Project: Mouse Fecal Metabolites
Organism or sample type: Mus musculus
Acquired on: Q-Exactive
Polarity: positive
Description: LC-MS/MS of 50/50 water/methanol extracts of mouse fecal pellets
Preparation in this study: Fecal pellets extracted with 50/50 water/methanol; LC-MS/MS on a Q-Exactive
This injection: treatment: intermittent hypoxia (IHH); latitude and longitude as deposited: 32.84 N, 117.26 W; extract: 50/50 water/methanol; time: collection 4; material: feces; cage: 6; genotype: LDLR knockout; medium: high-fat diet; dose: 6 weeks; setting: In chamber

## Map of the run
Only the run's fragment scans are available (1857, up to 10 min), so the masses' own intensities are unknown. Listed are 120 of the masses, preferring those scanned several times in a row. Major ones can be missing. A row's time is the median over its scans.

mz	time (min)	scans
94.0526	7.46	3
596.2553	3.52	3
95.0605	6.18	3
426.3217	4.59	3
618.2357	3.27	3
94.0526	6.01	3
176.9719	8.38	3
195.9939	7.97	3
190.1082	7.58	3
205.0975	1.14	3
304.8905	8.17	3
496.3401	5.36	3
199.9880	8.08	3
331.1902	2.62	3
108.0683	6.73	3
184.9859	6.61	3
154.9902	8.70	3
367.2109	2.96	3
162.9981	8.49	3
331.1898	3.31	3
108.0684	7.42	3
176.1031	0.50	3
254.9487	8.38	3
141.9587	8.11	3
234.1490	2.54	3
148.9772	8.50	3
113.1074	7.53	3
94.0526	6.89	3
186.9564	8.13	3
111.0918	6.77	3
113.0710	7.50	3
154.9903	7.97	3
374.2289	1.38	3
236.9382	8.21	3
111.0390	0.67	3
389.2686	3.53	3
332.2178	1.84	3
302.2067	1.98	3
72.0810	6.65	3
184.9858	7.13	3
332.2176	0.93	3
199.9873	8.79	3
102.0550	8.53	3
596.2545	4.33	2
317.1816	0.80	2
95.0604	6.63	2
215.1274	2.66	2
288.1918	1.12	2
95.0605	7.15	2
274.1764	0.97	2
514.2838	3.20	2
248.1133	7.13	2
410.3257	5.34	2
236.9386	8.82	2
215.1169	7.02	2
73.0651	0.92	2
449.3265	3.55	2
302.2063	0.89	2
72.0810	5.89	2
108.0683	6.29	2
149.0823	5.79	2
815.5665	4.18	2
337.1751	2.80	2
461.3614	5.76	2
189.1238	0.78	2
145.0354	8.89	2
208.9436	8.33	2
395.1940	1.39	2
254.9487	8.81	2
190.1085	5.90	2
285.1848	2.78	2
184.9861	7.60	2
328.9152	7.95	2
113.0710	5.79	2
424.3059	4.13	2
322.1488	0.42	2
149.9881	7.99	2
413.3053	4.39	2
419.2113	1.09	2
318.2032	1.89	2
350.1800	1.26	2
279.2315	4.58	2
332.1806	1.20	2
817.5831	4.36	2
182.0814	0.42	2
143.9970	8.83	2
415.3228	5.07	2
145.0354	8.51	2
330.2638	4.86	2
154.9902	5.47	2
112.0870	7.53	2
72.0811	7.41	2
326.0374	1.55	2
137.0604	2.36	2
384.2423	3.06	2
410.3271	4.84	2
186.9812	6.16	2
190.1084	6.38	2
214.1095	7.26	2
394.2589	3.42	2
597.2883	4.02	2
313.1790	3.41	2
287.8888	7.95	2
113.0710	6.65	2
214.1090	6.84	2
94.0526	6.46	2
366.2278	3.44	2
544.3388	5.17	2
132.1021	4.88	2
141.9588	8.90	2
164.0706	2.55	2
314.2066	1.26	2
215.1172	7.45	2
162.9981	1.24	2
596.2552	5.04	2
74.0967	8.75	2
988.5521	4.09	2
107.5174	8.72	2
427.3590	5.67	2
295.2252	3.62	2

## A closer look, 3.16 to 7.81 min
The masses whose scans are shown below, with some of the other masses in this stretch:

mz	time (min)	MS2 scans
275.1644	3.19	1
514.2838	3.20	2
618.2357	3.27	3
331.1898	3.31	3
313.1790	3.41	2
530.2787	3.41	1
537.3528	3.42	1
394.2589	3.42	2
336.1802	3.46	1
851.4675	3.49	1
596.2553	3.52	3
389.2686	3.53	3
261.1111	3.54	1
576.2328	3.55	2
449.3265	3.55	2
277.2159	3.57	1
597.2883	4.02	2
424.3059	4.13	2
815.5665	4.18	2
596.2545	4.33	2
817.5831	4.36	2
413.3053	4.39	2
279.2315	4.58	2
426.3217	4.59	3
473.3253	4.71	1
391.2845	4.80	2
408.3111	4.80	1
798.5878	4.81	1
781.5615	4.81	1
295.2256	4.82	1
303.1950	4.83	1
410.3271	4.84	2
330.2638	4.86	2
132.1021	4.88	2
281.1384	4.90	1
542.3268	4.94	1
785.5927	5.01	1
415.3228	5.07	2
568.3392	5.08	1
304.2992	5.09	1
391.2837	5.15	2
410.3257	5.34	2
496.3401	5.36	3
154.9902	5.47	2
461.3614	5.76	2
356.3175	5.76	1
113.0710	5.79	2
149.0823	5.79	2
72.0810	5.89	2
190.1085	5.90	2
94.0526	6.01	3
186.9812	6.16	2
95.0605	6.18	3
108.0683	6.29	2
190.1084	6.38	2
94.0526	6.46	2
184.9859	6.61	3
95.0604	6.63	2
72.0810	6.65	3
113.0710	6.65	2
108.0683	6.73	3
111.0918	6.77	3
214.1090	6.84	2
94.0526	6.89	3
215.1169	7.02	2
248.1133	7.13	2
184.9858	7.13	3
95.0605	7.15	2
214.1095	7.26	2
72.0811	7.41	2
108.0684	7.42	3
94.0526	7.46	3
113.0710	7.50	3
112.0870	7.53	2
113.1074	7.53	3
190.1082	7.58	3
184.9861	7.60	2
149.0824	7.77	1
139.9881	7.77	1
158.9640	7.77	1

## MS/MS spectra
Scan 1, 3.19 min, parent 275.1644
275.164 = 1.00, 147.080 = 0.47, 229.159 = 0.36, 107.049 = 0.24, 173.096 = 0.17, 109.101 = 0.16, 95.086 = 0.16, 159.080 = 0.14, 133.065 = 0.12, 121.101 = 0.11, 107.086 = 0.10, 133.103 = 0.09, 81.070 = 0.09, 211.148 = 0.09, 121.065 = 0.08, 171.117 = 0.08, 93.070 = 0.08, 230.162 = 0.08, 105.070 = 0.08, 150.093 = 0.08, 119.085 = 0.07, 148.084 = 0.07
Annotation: The ion is C17H23O3+. Class: Prenol lipids.
Peak assignments: 275.164 = C17H23O3+ (precursor); 229.159 = C16H21O+ (loss of CH2O2); 211.148 = C16H19+ (loss of CH2O2 + H2O); 173.096 = C12H13O+ (loss of C5H10O2); 171.117 = C13H15+ (loss of C4H8O3); 159.080 = C11H11O+ (loss of C6H12O2); 147.080 = C10H11O+ (loss of C7H12O2); 133.065 = C9H9O+ (loss of C8H14O2); 121.101 = C9H13+ (loss of C8H10O3); 121.065 = C8H9O+ (loss of C9H14O2); 119.085 = C9H11+ (loss of C8H12O3); 109.101 = C8H13+ (loss of C9H10O3); 107.086 = C8H11+ (loss of C9H12O3); 107.049 = C7H7O+ (loss of C10H16O2); 105.070 = C8H9+ (loss of C9H14O3); 95.086 = C7H11+ (loss of C10H12O3); 93.070 = C7H9+ (loss of C10H14O3); 81.070 = C6H9+ (loss of C11H14O3)

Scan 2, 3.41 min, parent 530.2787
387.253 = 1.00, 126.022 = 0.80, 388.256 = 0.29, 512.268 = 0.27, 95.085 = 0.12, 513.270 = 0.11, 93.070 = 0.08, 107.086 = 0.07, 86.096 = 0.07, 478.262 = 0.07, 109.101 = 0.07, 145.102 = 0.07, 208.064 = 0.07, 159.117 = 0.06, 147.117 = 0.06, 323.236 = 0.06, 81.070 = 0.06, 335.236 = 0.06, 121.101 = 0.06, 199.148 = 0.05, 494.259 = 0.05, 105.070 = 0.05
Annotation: Level 3: related to the [M+H]+ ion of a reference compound, CC(CCC(=O)NCCS(=O)(=O)O)C1CCC2C3C=CC4CC(=O)CCC4(C)C3CC(O)C12C, with +H2O2 (+34.0055 Da). So [M+H]+ of C26H43NO8S. The link is tentative.
Peak assignments: 512.268 = C26H42NO7S+ (loss of H2O); 494.259 = C26H40NO6S+ (loss of 2 H2O); 387.253 = C24H35O4+; 335.236 = C24H31O+; 208.064 = C7H14NO4S+; 199.148 = C15H19+; 159.117 = C12H15+; 147.117 = C11H15+; 145.102 = C11H13+; 126.022 = C2H8NO3S+; 121.101 = C9H13+; 109.101 = C8H13+; 107.086 = C8H11+; 105.070 = C8H9+; 95.085 = C7H11+; 93.070 = C7H9+; 86.096 = C5H12N+; 81.070 = C6H9+

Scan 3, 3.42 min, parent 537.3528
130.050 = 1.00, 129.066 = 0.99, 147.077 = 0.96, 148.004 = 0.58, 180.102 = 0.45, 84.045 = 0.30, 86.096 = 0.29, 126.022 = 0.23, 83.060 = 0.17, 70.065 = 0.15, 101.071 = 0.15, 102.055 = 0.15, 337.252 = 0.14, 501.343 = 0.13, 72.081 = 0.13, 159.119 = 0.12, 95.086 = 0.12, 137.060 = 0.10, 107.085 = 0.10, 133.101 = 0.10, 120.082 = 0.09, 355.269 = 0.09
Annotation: [M+H]+ of C29H48N2O7. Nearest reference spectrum Gln-CA, CC(CCC(=O)NC(CCC(N)=O)C(=O)O)C1CCC2C3C(O)CC4CC(O)CCC4(C)C3CC(O)C12C; the fit is partial, so an isomer is as likely.
Peak assignments: 147.077 = C5H11N2O3+; 133.101 = C10H13+; 130.050 = C5H8NO3+; 129.066 = C5H9N2O2+; 107.085 = C8H11+; 102.055 = C4H8NO2+; 101.071 = C4H9N2O+; 95.086 = C7H11+; 84.045 = C4H6NO+; 83.060 = C4H7N2+

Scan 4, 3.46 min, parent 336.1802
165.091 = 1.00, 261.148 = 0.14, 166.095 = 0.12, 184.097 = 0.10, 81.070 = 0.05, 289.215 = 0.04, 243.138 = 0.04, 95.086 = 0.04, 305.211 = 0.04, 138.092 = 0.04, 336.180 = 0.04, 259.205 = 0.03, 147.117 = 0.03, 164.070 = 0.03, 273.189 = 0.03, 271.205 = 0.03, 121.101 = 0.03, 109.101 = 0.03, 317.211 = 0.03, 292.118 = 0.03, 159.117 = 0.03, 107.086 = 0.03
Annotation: The ion is C18H26NO5+. Class: Carboxylic acids and derivatives.
Peak assignments: 336.180 = C18H26NO5+ (precursor); 261.148 = C16H21O3+ (loss of C2H5NO2); 184.097 = C9H14NO3+ (loss of C9H12O2); 165.091 = C10H13O2+ (loss of C8H13NO3); 81.070 = C6H9+

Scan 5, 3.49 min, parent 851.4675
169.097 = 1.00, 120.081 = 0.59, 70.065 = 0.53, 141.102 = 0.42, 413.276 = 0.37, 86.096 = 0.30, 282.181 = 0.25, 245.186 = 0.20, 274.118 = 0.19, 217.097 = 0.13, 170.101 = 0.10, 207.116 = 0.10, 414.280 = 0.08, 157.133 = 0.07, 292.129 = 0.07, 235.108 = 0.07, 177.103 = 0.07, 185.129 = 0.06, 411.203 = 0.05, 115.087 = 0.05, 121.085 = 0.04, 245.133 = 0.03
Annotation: The ion is C43H63N8O10+.
Peak assignments: 282.181 = C14H24N3O3+; 274.118 = C14H16N3O3+; 245.186 = C12H25N2O3+; 235.108 = C12H15N2O3+; 217.097 = C12H13N2O2+; 207.116 = C16H15+; 185.129 = C9H17N2O2+; 177.103 = C10H13N2O+; 169.097 = C8H13N2O2+; 157.133 = C8H17N2O+; 141.102 = C7H13N2O+; 120.081 = C8H10N+; 115.087 = C5H11N2O+; 86.096 = C5H12N+; 70.065 = C4H8N+

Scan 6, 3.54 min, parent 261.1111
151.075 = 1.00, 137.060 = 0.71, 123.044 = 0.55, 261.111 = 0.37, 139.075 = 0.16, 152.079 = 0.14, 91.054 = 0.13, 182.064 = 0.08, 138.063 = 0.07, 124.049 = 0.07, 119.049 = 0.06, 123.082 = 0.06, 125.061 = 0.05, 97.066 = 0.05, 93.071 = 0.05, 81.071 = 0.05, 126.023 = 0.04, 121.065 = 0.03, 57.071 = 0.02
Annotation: Ion C15H17O4+, likely [M+H]+ of C15H16O4; structure open. Class: Stilbenes.
Structure candidates for C15H16O4 [M+H]+, most likely first: 17% 4-[2-(3-hydroxy-5-methoxyphenyl)ethyl]benzene-1,2-diol, COc1cc(O)cc(CCc2ccc(O)c(O)c2)c1; 83% not listed
Peak assignments: 261.111 = C15H17O4+ (precursor); 151.075 = C9H11O2+ (loss of C6H6O2); 139.075 = C8H11O2+ (loss of C7H6O2); 137.060 = C8H9O2+ (loss of C7H8O2); 123.044 = C7H7O2+ (loss of C8H10O2); 119.049 = C8H7O+ (loss of C7H10O3); 97.066 = C6H9O+ (loss of C9H8O3); 93.071 = C7H9+ (loss of C8H8O4); 91.054 = C7H7+ (loss of C8H10O4); 81.071 = C6H9+ (loss of C9H8O4)

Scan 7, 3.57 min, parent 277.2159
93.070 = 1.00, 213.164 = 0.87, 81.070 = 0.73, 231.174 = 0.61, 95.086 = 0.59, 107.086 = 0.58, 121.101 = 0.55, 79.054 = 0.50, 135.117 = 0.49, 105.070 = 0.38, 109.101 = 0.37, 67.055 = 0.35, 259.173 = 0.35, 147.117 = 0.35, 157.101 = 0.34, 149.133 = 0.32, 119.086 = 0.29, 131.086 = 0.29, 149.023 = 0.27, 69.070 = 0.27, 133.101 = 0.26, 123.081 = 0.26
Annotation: [M+H-H2O]+ of C18H30O3. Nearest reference: FA 18:3;O; the fit is partial. Compound class: fatty acid.
Peak assignments: 231.174 = C16H23O+ (loss of C2H6O); 149.133 = C11H17+ (loss of C7H12O2); 147.117 = C11H15+ (loss of C7H14O2); 135.117 = C10H15+ (loss of C8H14O2); 133.101 = C10H13+ (loss of C8H16O2); 131.086 = C10H11+ (loss of C8H18O2); 123.081 = C8H11O+ (loss of C10H18O); 121.101 = C9H13+ (loss of C9H16O2); 119.086 = C9H11+ (loss of C9H18O2); 109.101 = C8H13+ (loss of C10H16O2); 107.086 = C8H11+ (loss of C10H18O2); 105.070 = C8H9+ (loss of C10H20O2); 95.086 = C7H11+ (loss of C11H18O2); 93.070 = C7H9+ (loss of C11H20O2); 81.070 = C6H9+ (loss of C12H20O2); 79.054 = C6H7+ (loss of C12H22O2); 69.070 = C5H9+; 67.055 = C5H7+

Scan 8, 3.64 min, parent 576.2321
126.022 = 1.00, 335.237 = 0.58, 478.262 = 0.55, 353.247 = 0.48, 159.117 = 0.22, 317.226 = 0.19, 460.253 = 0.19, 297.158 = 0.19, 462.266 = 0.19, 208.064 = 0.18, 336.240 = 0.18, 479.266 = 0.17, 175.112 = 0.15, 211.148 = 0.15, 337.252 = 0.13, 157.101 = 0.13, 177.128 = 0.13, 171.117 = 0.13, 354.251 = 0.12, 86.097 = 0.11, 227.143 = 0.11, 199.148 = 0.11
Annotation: The ion is C26H42NO9S2+. Class: Steroids and steroid derivatives.
Peak assignments: 478.262 = C26H40NO5S+ (loss of H2O4S); 353.247 = C24H33O2+; 337.252 = C24H33O+; 335.237 = C24H31O+; 317.226 = C24H29+; 227.143 = C16H19O+; 211.148 = C16H19+; 208.064 = C7H14NO4S+; 199.148 = C15H19+; 177.128 = C12H17O+; 175.112 = C12H15O+; 171.117 = C13H15+; 159.117 = C12H15+; 157.101 = C12H13+; 126.022 = C2H8NO3S+; 86.097 = C5H12N+

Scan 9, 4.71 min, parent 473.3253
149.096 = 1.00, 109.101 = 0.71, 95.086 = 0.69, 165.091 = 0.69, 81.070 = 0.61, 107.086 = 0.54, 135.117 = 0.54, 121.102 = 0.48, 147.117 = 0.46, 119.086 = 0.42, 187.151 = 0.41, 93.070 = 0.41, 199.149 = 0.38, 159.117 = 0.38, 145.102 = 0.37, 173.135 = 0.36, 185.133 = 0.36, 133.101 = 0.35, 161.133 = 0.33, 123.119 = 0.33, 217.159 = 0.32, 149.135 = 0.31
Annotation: Ion C29H45O5+, likely [M+H]+ of C29H44O5; structure open.
Peak assignments: 217.159 = C15H21O+; 199.149 = C15H19+; 185.133 = C14H17+; 165.091 = C10H13O2+; 161.133 = C12H17+; 159.117 = C12H15+; 149.096 = C10H13O+; 147.117 = C11H15+; 145.102 = C11H13+; 135.117 = C10H15+; 133.101 = C10H13+; 121.102 = C9H13+; 119.086 = C9H11+; 109.101 = C8H13+; 107.086 = C8H11+; 95.086 = C7H11+; 93.070 = C7H9+; 81.070 = C6H9+

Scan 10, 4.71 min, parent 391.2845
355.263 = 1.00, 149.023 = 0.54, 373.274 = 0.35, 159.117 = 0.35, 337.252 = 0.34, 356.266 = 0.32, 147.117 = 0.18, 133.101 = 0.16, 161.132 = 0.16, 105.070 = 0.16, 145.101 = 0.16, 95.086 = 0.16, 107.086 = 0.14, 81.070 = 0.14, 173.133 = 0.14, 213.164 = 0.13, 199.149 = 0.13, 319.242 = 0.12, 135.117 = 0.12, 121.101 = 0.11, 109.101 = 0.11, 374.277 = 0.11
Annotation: The ion is C24H39O4+. Class: Steroids and steroid derivatives.
Peak assignments: 373.274 = C24H37O3+ (loss of H2O); 355.263 = C24H35O2+ (loss of 2 H2O); 337.252 = C24H33O+ (loss of 3 H2O); 319.242 = C24H31+; 213.164 = C16H21+ (loss of C8H18O4); 199.149 = C15H19+ (loss of C9H20O4); 173.133 = C13H17+; 161.132 = C12H17+; 159.117 = C12H15+; 149.023 = C8H5O3+; 147.117 = C11H15+; 145.101 = C11H13+; 135.117 = C10H15+; 133.101 = C10H13+; 121.101 = C9H13+; 109.101 = C8H13+; 107.086 = C8H11+; 105.070 = C8H9+; 95.086 = C7H11+; 81.070 = C6H9+

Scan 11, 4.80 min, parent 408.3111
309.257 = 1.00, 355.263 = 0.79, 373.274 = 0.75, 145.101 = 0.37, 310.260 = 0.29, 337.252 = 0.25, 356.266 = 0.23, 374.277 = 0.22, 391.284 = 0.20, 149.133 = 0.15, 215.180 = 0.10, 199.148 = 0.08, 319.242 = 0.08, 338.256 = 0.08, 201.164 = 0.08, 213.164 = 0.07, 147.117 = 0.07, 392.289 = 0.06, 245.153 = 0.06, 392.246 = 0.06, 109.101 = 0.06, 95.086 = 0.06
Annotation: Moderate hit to 12-Ketolithocholic acid, CC(CCC(=O)O)C1CCC2C3CCC4CC(O)CCC4(C)C3CC(=O)C12C; C24H38O4 as [M+NH4]+. The formula is firmer than the structure. Compound class: Lipids and lipid-like molecules / Steroids and steroid derivatives.
Peak assignments: 391.284 = C24H39O4+ (loss of NH3); 373.274 = C24H37O3+ (loss of H2O + NH3); 355.263 = C24H35O2+ (loss of 2 H2O + NH3); 337.252 = C24H33O+; 309.257 = C23H33+; 215.180 = C16H23+ (loss of C8H19NO4); 213.164 = C16H21+; 201.164 = C15H21+; 199.148 = C15H19+; 149.133 = C11H17+; 147.117 = C11H15+; 145.101 = C11H13+; 109.101 = C8H13+; 95.086 = C7H11+

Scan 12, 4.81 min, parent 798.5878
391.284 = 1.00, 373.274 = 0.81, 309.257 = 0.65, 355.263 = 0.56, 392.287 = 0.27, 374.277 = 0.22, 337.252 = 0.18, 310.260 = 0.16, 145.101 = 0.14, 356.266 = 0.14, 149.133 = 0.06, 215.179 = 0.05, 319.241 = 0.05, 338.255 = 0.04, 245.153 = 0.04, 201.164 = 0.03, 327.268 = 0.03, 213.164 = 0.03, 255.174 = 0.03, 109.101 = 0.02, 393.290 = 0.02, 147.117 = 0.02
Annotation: Appears at about the same time as scan 11, and together they fit one molecule, C24H38O4, as [M+NH4]+ there and [2M+NH4]+ here. So this ion is probably C48H80NO8+.
Peak assignments: 391.284 = C24H39O4+; 373.274 = C24H37O3+; 355.263 = C24H35O2+; 337.252 = C24H33O+; 319.241 = C24H31+; 309.257 = C23H33+; 215.179 = C16H23+; 149.133 = C11H17+; 145.101 = C11H13+

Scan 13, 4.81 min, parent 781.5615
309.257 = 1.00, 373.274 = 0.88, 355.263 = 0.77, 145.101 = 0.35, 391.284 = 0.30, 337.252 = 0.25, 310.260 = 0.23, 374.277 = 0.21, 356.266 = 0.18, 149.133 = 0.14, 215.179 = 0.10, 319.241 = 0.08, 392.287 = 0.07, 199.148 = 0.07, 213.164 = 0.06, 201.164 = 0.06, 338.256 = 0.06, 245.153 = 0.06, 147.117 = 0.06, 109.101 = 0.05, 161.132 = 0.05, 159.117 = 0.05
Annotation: Appears at about the same time as scan 11, and together they fit one molecule, C24H38O4, as [M+NH4]+ there and [2M+H]+ here. So this ion is probably C48H77O8+.
Peak assignments: 391.284 = C24H39O4+; 373.274 = C24H37O3+; 355.263 = C24H35O2+; 337.252 = C24H33O+; 319.241 = C24H31+; 309.257 = C23H33+; 245.153 = C16H21O2+; 215.179 = C16H23+; 213.164 = C16H21+; 201.164 = C15H21+; 199.148 = C15H19+; 161.132 = C12H17+; 159.117 = C12H15+; 149.133 = C11H17+; 147.117 = C11H15+; 145.101 = C11H13+; 109.101 = C8H13+

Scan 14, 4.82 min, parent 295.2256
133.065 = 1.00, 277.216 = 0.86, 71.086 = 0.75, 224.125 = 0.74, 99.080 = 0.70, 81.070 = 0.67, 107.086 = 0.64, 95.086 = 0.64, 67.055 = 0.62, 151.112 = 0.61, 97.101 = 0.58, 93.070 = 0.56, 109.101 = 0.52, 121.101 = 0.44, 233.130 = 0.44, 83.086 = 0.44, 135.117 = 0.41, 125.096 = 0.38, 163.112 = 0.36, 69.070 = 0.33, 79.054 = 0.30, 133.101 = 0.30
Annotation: The ion is C18H31O3+. Class: Fatty Acyls.
Peak assignments: 277.216 = C18H29O2+ (loss of H2O); 163.112 = C11H15O+ (loss of C7H16O2); 151.112 = C10H15O+ (loss of C8H16O2); 135.117 = C10H15+ (loss of C8H16O3); 133.101 = C10H13+ (loss of C8H18O3); 133.065 = C9H9O+; 125.096 = C8H13O+ (loss of C10H18O2); 121.101 = C9H13+ (loss of C9H18O3); 109.101 = C8H13+ (loss of C10H18O3); 107.086 = C8H11+ (loss of C10H20O3); 99.080 = C6H11O+ (loss of C12H20O2); 97.101 = C7H13+ (loss of C11H18O3); 95.086 = C7H11+; 93.070 = C7H9+; 83.086 = C6H11+; 81.070 = C6H9+; 79.054 = C6H7+; 71.086 = C5H11+; 69.070 = C5H9+; 67.055 = C5H7+

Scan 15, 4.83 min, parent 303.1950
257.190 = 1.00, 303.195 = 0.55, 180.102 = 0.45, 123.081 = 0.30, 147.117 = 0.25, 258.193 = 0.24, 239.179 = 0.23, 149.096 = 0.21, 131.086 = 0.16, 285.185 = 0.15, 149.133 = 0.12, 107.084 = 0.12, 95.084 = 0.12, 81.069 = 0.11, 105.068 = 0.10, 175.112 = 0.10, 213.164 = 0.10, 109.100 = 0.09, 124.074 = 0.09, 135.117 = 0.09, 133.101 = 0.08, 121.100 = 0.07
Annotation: Ion C19H27O3+, likely [M+H]+ of C19H26O3; structure open.
Structure candidates for C19H26O3 [M+H]+, most likely first: 13% CC12CCCC3(OC1=O)C2CCC12CC(=O)C(CCC13C)C2; 11% CC12CCCC3(COC1=O)C1CCC4CC1(CCC23)CC4=O; 76% not listed
Peak assignments: 303.195 = C19H27O3+ (precursor); 285.185 = C19H25O2+ (loss of H2O); 257.190 = C18H25O+ (loss of CH2O2); 239.179 = C18H23+ (loss of CH2O2 + H2O); 213.164 = C16H21+ (loss of C3H6O3); 175.112 = C12H15O+ (loss of C7H12O2); 149.133 = C11H17+ (loss of C8H10O3); 149.096 = C10H13O+ (loss of C9H14O2); 147.117 = C11H15+ (loss of C8H12O3); 135.117 = C10H15+ (loss of C9H12O3); 133.101 = C10H13+ (loss of C9H14O3); 131.086 = C10H11+ (loss of C9H16O3); 123.081 = C8H11O+ (loss of C11H16O2)

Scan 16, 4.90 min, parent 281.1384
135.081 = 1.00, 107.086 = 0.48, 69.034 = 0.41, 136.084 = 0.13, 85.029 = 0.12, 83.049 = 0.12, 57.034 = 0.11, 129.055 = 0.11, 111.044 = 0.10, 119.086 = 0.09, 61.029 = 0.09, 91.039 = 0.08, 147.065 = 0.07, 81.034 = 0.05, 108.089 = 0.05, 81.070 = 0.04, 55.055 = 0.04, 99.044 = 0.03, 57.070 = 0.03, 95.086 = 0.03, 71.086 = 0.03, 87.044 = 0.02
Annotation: The ion is C15H21O5+.
Structure candidates for C15H22O6 [M+H-H2O]+, most likely first: 27% Cc1ccc(C2OC(CO)C(O)C(C(O)CO)O2)cc1C; 9% Cc1ccc(C2OCC(O)C(C(O)C(O)CO)O2)cc1C; 7% Cc1ccc(C2OCC(O)C(C(O)C(O)CO)O2)c(C)c1; 57% not listed
Peak assignments: 147.065 = C6H11O4+ (loss of C9H10O); 135.081 = C9H11O+ (loss of C6H10O4); 129.055 = C6H9O3+ (loss of C9H12O2); 119.086 = C9H11+ (loss of C6H10O5); 111.044 = C6H7O2+ (loss of C9H14O3); 107.086 = C8H11+ (loss of C7H10O5); 91.039 = C3H7O3+ (loss of C12H14O2); 85.029 = C4H5O2+ (loss of C11H16O3); 83.049 = C5H7O+ (loss of C10H14O4); 81.034 = C5H5O+; 69.034 = C4H5O+; 61.029 = C2H5O2+; 57.034 = C3H5O+

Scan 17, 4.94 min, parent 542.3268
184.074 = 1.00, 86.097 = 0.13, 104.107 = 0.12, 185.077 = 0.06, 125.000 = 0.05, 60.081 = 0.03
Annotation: Fragments are those of a lysophosphatidylcholine. Mass fits LPC 20:5, C28H48NO7P, as [M+H]+.
Peak assignments: 184.074 = C5H15NO4P+; 125.000 = C2H6O4P+; 104.107 = C5H14NO+; 86.097 = C5H12N+

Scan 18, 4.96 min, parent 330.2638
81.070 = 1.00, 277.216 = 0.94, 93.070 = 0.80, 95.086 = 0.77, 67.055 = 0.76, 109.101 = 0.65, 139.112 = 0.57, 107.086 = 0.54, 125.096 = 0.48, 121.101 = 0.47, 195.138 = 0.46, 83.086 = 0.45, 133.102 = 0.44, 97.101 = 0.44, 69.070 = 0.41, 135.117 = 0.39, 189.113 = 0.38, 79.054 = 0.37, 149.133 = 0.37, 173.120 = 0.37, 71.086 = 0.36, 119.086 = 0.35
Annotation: The ion is C18H36NO4+.
Peak assignments: 277.216 = C18H29O2+ (loss of 2 H2O + NH3); 189.113 = C9H17O4+ (loss of C9H19N); 173.120 = C12H15N+•; 149.133 = C11H17+; 139.112 = C9H15O+ (loss of C9H21NO3); 135.117 = C10H15+; 133.102 = C10H13+; 125.096 = C8H13O+; 121.101 = C9H13+; 119.086 = C9H11+; 109.101 = C8H13+; 107.086 = C8H11+; 97.101 = C7H13+; 95.086 = C7H11+; 93.070 = C7H9+; 83.086 = C6H11+; 81.070 = C6H9+; 79.054 = C6H7+; 71.086 = C5H11+; 69.070 = C5H9+; 67.055 = C5H7+

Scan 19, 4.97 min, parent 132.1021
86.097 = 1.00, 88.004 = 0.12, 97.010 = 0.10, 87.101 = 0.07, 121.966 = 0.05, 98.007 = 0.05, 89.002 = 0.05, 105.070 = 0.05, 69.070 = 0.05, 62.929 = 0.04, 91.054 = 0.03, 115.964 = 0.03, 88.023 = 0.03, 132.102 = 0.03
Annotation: Ion C6H14NO2+, likely [M+H]+ of C6H13NO2; structure open. Class: Carboxylic acids and derivatives.
Structure candidates for C6H13NO2 [M+H]+, most likely first: 13% Leucine, CC(C)CC(N)C(=O)O; 6% Isoleucine, CCC(C)C(N)C(=O)O; 4% Norleucine, CCCCC(N)C(=O)O; 77% not listed
Peak assignments: 132.102 = C6H14NO2+ (precursor); 86.097 = C5H12N+ (loss of CH2O2); 69.070 = C5H9+ (loss of CH5NO2)

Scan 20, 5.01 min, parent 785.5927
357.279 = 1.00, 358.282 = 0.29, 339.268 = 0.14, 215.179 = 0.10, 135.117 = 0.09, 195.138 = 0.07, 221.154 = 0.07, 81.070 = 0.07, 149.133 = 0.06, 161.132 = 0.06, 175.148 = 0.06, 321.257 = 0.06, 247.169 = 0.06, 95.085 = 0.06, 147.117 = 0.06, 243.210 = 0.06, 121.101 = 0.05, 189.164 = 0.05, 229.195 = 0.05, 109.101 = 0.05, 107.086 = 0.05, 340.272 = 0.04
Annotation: The ion is C48H81O8+. Class: Steroids and steroid derivatives.
Structure candidates for C24H40O4 [2M+H]+, most likely first: 22% ChenoDeoxyCholic acid, CC(CCC(=O)O)C1CCC2C3C(O)CC4CC(O)CCC4(C)C3CCC12C; 19% Deoxycholic acid, CC(CCC(=O)O)C1CCC2C3CCC4CC(O)CCC4(C)C3CC(O)C12C; 13% Hyodeoxycholic acid, CC(CCC(=O)O)C1CCC2C3CC(O)C4CC(O)CCC4(C)C3CCC12C; 8% CC(CCC(=O)O)C1CCC2C3CCC4CC(O)CCC4(C)C3C(O)CC12C; 7% 1beta,3alpha-Dihydroxy-5beta-cholan-24-oic Acid, CC(CCC(=O)O)C1CCC2C3CCC4CC(O)CC(O)C4(C)C3CCC12C; 31% not listed
Peak assignments: 357.279 = C24H37O2+; 339.268 = C24H35O+; 321.257 = C24H33+; 247.169 = C16H23O2+; 243.210 = C18H27+; 229.195 = C17H25+; 221.154 = C14H21O2+; 215.179 = C16H23+; 195.138 = C12H19O2+; 189.164 = C14H21+; 175.148 = C13H19+; 161.132 = C12H17+; 149.133 = C11H17+; 147.117 = C11H15+; 135.117 = C10H15+; 121.101 = C9H13+; 109.101 = C8H13+; 107.086 = C8H11+; 95.085 = C7H11+; 81.070 = C6H9+

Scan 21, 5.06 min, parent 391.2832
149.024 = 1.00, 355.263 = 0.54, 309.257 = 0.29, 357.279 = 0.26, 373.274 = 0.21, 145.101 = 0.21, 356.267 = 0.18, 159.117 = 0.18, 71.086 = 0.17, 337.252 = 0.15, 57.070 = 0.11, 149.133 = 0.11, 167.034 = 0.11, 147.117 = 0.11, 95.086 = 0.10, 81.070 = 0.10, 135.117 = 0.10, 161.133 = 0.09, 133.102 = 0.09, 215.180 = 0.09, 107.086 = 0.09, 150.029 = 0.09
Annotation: The ion is C24H39O4+. Class: Steroids and steroid derivatives.
Peak assignments: 373.274 = C24H37O3+ (loss of H2O); 355.263 = C24H35O2+ (loss of 2 H2O); 337.252 = C24H33O+ (loss of 3 H2O); 309.257 = C23H33+; 215.180 = C16H23+ (loss of C8H16O4); 167.034 = C8H7O4+; 161.133 = C12H17+; 159.117 = C12H15+; 149.133 = C11H17+; 149.024 = C8H5O3+; 147.117 = C11H15+; 145.101 = C11H13+; 135.117 = C10H15+; 133.102 = C10H13+; 107.086 = C8H11+; 95.086 = C7H11+; 81.070 = C6H9+; 71.086 = C5H11+; 57.070 = C4H9+

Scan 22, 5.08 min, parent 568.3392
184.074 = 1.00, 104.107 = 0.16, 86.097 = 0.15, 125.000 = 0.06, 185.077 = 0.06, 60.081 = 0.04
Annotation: Lipid: LPC 22:6 (C30H50NO7P, [M+H]+).
Peak assignments: 184.074 = C5H15NO4P+; 125.000 = C2H6O4P+; 104.107 = C5H14NO+; 86.097 = C5H12N+

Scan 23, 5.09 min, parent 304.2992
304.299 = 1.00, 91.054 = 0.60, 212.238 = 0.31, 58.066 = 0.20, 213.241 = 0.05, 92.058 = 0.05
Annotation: Benzododecinium, CCCCCCCCCCCC[N+](C)(C)Cc1ccccc1 or a close isomer (C21H38N, [M]+). Class: Benzene and substituted derivatives.
Peak assignments: 304.299 = C21H38N+ (precursor); 212.238 = C14H30N+ (loss of C7H8); 91.054 = C7H7+; 58.066 = C3H8N+

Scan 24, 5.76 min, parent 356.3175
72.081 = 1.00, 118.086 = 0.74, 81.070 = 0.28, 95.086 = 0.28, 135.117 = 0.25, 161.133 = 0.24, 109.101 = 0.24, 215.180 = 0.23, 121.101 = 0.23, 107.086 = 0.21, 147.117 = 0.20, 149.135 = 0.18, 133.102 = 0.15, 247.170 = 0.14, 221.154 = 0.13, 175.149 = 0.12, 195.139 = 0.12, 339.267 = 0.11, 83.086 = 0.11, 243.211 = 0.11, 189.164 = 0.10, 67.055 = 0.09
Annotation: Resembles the [M+H]+ spectrum of Leu-C16:0 (CCCCCCCCCCCCCCCC(=O)NC(CC(C)C)C(=O)O, m/z 370.3316); the precursor differs by -CH2. Formula C21H41NO3, [M+H]+. Most simply one CH2 fewer (demethylated form or lower homolog), position undetermined. The link is tentative.
Peak assignments: 243.211 = C18H27+; 175.149 = C13H19+; 161.133 = C12H17+; 147.117 = C11H15+; 135.117 = C10H15+; 133.102 = C10H13+; 121.101 = C9H13+; 118.086 = C5H12NO2+; 109.101 = C8H13+; 107.086 = C8H11+; 95.086 = C7H11+; 83.086 = C6H11+; 81.070 = C6H9+; 72.081 = C4H10N+; 67.055 = C5H7+

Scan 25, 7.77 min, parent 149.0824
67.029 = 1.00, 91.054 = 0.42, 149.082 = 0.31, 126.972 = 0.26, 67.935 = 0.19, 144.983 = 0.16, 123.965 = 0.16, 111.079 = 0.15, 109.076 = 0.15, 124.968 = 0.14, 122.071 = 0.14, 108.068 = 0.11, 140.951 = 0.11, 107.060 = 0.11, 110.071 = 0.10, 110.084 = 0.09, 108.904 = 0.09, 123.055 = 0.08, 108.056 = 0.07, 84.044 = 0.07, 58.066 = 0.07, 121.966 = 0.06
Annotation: Ion C7H9N4+, likely [M+H]+ of C7H8N4; structure open. A better scan would help confirm this.
Peak assignments: 149.082 = C7H9N4+ (precursor); 122.071 = C6H8N3+ (loss of HCN); 110.071 = C5H8N3+ (loss of C2HN); 109.076 = C6H9N2+ (loss of CN2); 108.068 = C6H8N2+•; 108.056 = C5H6N3+ (loss of C2H3N); 107.060 = C6H7N2+ (loss of CH2N2); 67.029 = C3H3N2+ (loss of C4H6N2)

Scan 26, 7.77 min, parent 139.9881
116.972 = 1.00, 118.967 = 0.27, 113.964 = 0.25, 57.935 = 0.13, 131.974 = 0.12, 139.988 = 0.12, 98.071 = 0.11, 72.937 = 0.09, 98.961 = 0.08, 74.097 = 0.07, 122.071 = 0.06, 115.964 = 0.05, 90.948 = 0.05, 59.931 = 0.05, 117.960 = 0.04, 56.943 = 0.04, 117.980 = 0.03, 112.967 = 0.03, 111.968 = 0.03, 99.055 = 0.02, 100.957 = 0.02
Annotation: Likely inorganic or metal-containing ion.

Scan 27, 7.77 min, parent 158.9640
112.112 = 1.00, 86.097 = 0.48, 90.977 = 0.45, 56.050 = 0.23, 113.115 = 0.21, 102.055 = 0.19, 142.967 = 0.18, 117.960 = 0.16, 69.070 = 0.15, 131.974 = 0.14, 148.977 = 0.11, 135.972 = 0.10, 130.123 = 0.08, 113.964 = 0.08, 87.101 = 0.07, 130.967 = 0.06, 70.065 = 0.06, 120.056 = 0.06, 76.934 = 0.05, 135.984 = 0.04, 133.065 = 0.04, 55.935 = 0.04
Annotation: Likely salt cluster ion. A better scan would help confirm this.

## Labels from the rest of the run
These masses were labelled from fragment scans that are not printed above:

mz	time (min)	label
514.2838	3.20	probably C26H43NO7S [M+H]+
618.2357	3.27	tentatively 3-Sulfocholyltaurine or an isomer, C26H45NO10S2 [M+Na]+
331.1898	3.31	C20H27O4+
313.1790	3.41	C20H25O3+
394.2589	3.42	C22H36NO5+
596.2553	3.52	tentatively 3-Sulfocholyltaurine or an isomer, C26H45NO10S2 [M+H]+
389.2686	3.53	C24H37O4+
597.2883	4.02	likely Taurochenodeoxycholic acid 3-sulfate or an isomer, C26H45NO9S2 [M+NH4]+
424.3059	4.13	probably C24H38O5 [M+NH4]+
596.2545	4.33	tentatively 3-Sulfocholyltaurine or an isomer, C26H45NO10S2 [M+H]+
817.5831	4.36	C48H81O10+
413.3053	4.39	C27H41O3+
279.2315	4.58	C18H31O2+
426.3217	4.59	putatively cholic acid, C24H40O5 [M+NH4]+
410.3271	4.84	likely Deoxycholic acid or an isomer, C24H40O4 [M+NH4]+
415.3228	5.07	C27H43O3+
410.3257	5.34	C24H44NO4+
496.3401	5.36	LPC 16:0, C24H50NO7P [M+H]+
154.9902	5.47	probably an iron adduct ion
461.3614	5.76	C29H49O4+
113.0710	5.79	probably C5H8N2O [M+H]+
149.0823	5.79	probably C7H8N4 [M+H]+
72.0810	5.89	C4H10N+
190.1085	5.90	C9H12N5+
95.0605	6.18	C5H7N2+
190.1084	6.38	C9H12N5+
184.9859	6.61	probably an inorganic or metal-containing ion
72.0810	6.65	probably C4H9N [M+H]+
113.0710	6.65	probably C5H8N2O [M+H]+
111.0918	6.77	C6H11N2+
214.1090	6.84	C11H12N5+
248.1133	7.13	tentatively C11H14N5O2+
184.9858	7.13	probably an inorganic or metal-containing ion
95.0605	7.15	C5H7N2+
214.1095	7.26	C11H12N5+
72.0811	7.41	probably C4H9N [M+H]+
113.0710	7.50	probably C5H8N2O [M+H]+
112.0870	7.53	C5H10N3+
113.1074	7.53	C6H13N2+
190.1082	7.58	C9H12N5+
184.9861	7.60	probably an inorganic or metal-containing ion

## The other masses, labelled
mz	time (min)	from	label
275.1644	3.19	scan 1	C17H23O3+
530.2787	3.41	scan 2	probably C26H43NO8S [M+H]+
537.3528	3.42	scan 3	tentatively Gln-CA or an isomer, C29H48N2O7 [M+H]+
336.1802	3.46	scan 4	C18H26NO5+
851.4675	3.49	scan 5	C43H63N8O10+
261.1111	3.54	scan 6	probably C15H16O4 [M+H]+
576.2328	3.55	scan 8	C26H42NO9S2+
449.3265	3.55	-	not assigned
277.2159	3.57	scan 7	tentatively FA 18:3;O or an isomer, C18H30O3 [M+H-H2O]+
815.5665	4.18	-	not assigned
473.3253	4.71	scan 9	probably C29H44O5 [M+H]+
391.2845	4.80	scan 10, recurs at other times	C24H39O4+ (perhaps background, or a peak's tail)
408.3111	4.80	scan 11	tentatively 12-Ketolithocholic acid or an isomer, C24H38O4 [M+NH4]+
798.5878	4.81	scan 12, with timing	probably [2M+NH4]+ of the molecule that gives 408.3111 (tentatively 12-Ketolithocholic acid or an isomer)
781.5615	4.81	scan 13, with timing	probably [2M+H]+ of the molecule that gives 408.3111 (tentatively 12-Ketolithocholic acid or an isomer)
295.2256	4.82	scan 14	C18H31O3+
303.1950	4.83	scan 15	probably C19H26O3 [M+H]+
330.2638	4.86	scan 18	C18H36NO4+
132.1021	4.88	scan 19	probably C6H13NO2 [M+H]+
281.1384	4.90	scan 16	C15H21O5+
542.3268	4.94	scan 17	LPC 20:5, C28H48NO7P [M+H]+
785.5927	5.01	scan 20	C48H81O8+
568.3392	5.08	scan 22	LPC 22:6, C30H50NO7P [M+H]+
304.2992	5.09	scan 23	Benzododecinium or an isomer, C21H38N [M]+, usually a lab contaminant
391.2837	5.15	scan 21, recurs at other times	C24H39O4+ (perhaps background, or a peak's tail)
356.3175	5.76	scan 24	probably C21H41NO3 [M+H]+
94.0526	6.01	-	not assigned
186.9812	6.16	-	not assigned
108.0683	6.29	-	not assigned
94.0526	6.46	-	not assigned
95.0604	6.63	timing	probably [M+H-H2O]+ of the molecule that gives 113.0710 (C5H8N2O)
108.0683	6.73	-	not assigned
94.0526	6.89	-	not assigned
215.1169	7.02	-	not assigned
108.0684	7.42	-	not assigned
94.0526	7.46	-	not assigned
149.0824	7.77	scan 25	probably C7H8N4 [M+H]+
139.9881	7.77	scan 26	probably an inorganic or metal-containing ion
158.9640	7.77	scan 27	probably a salt cluster ion

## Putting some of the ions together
- At 4.80 min, 3 masses probably come from one molecule, tentatively 12-Ketolithocholic acid or an isomer (C24H38O4): 408.3111 [M+NH4]+, 781.5615 [2M+H]+ and 798.5878 [2M+NH4]+.
- At 6.65 min, 2 masses probably come from one molecule, C5H8N2O: 113.0710 [M+H]+ and 95.0604 [M+H-H2O]+.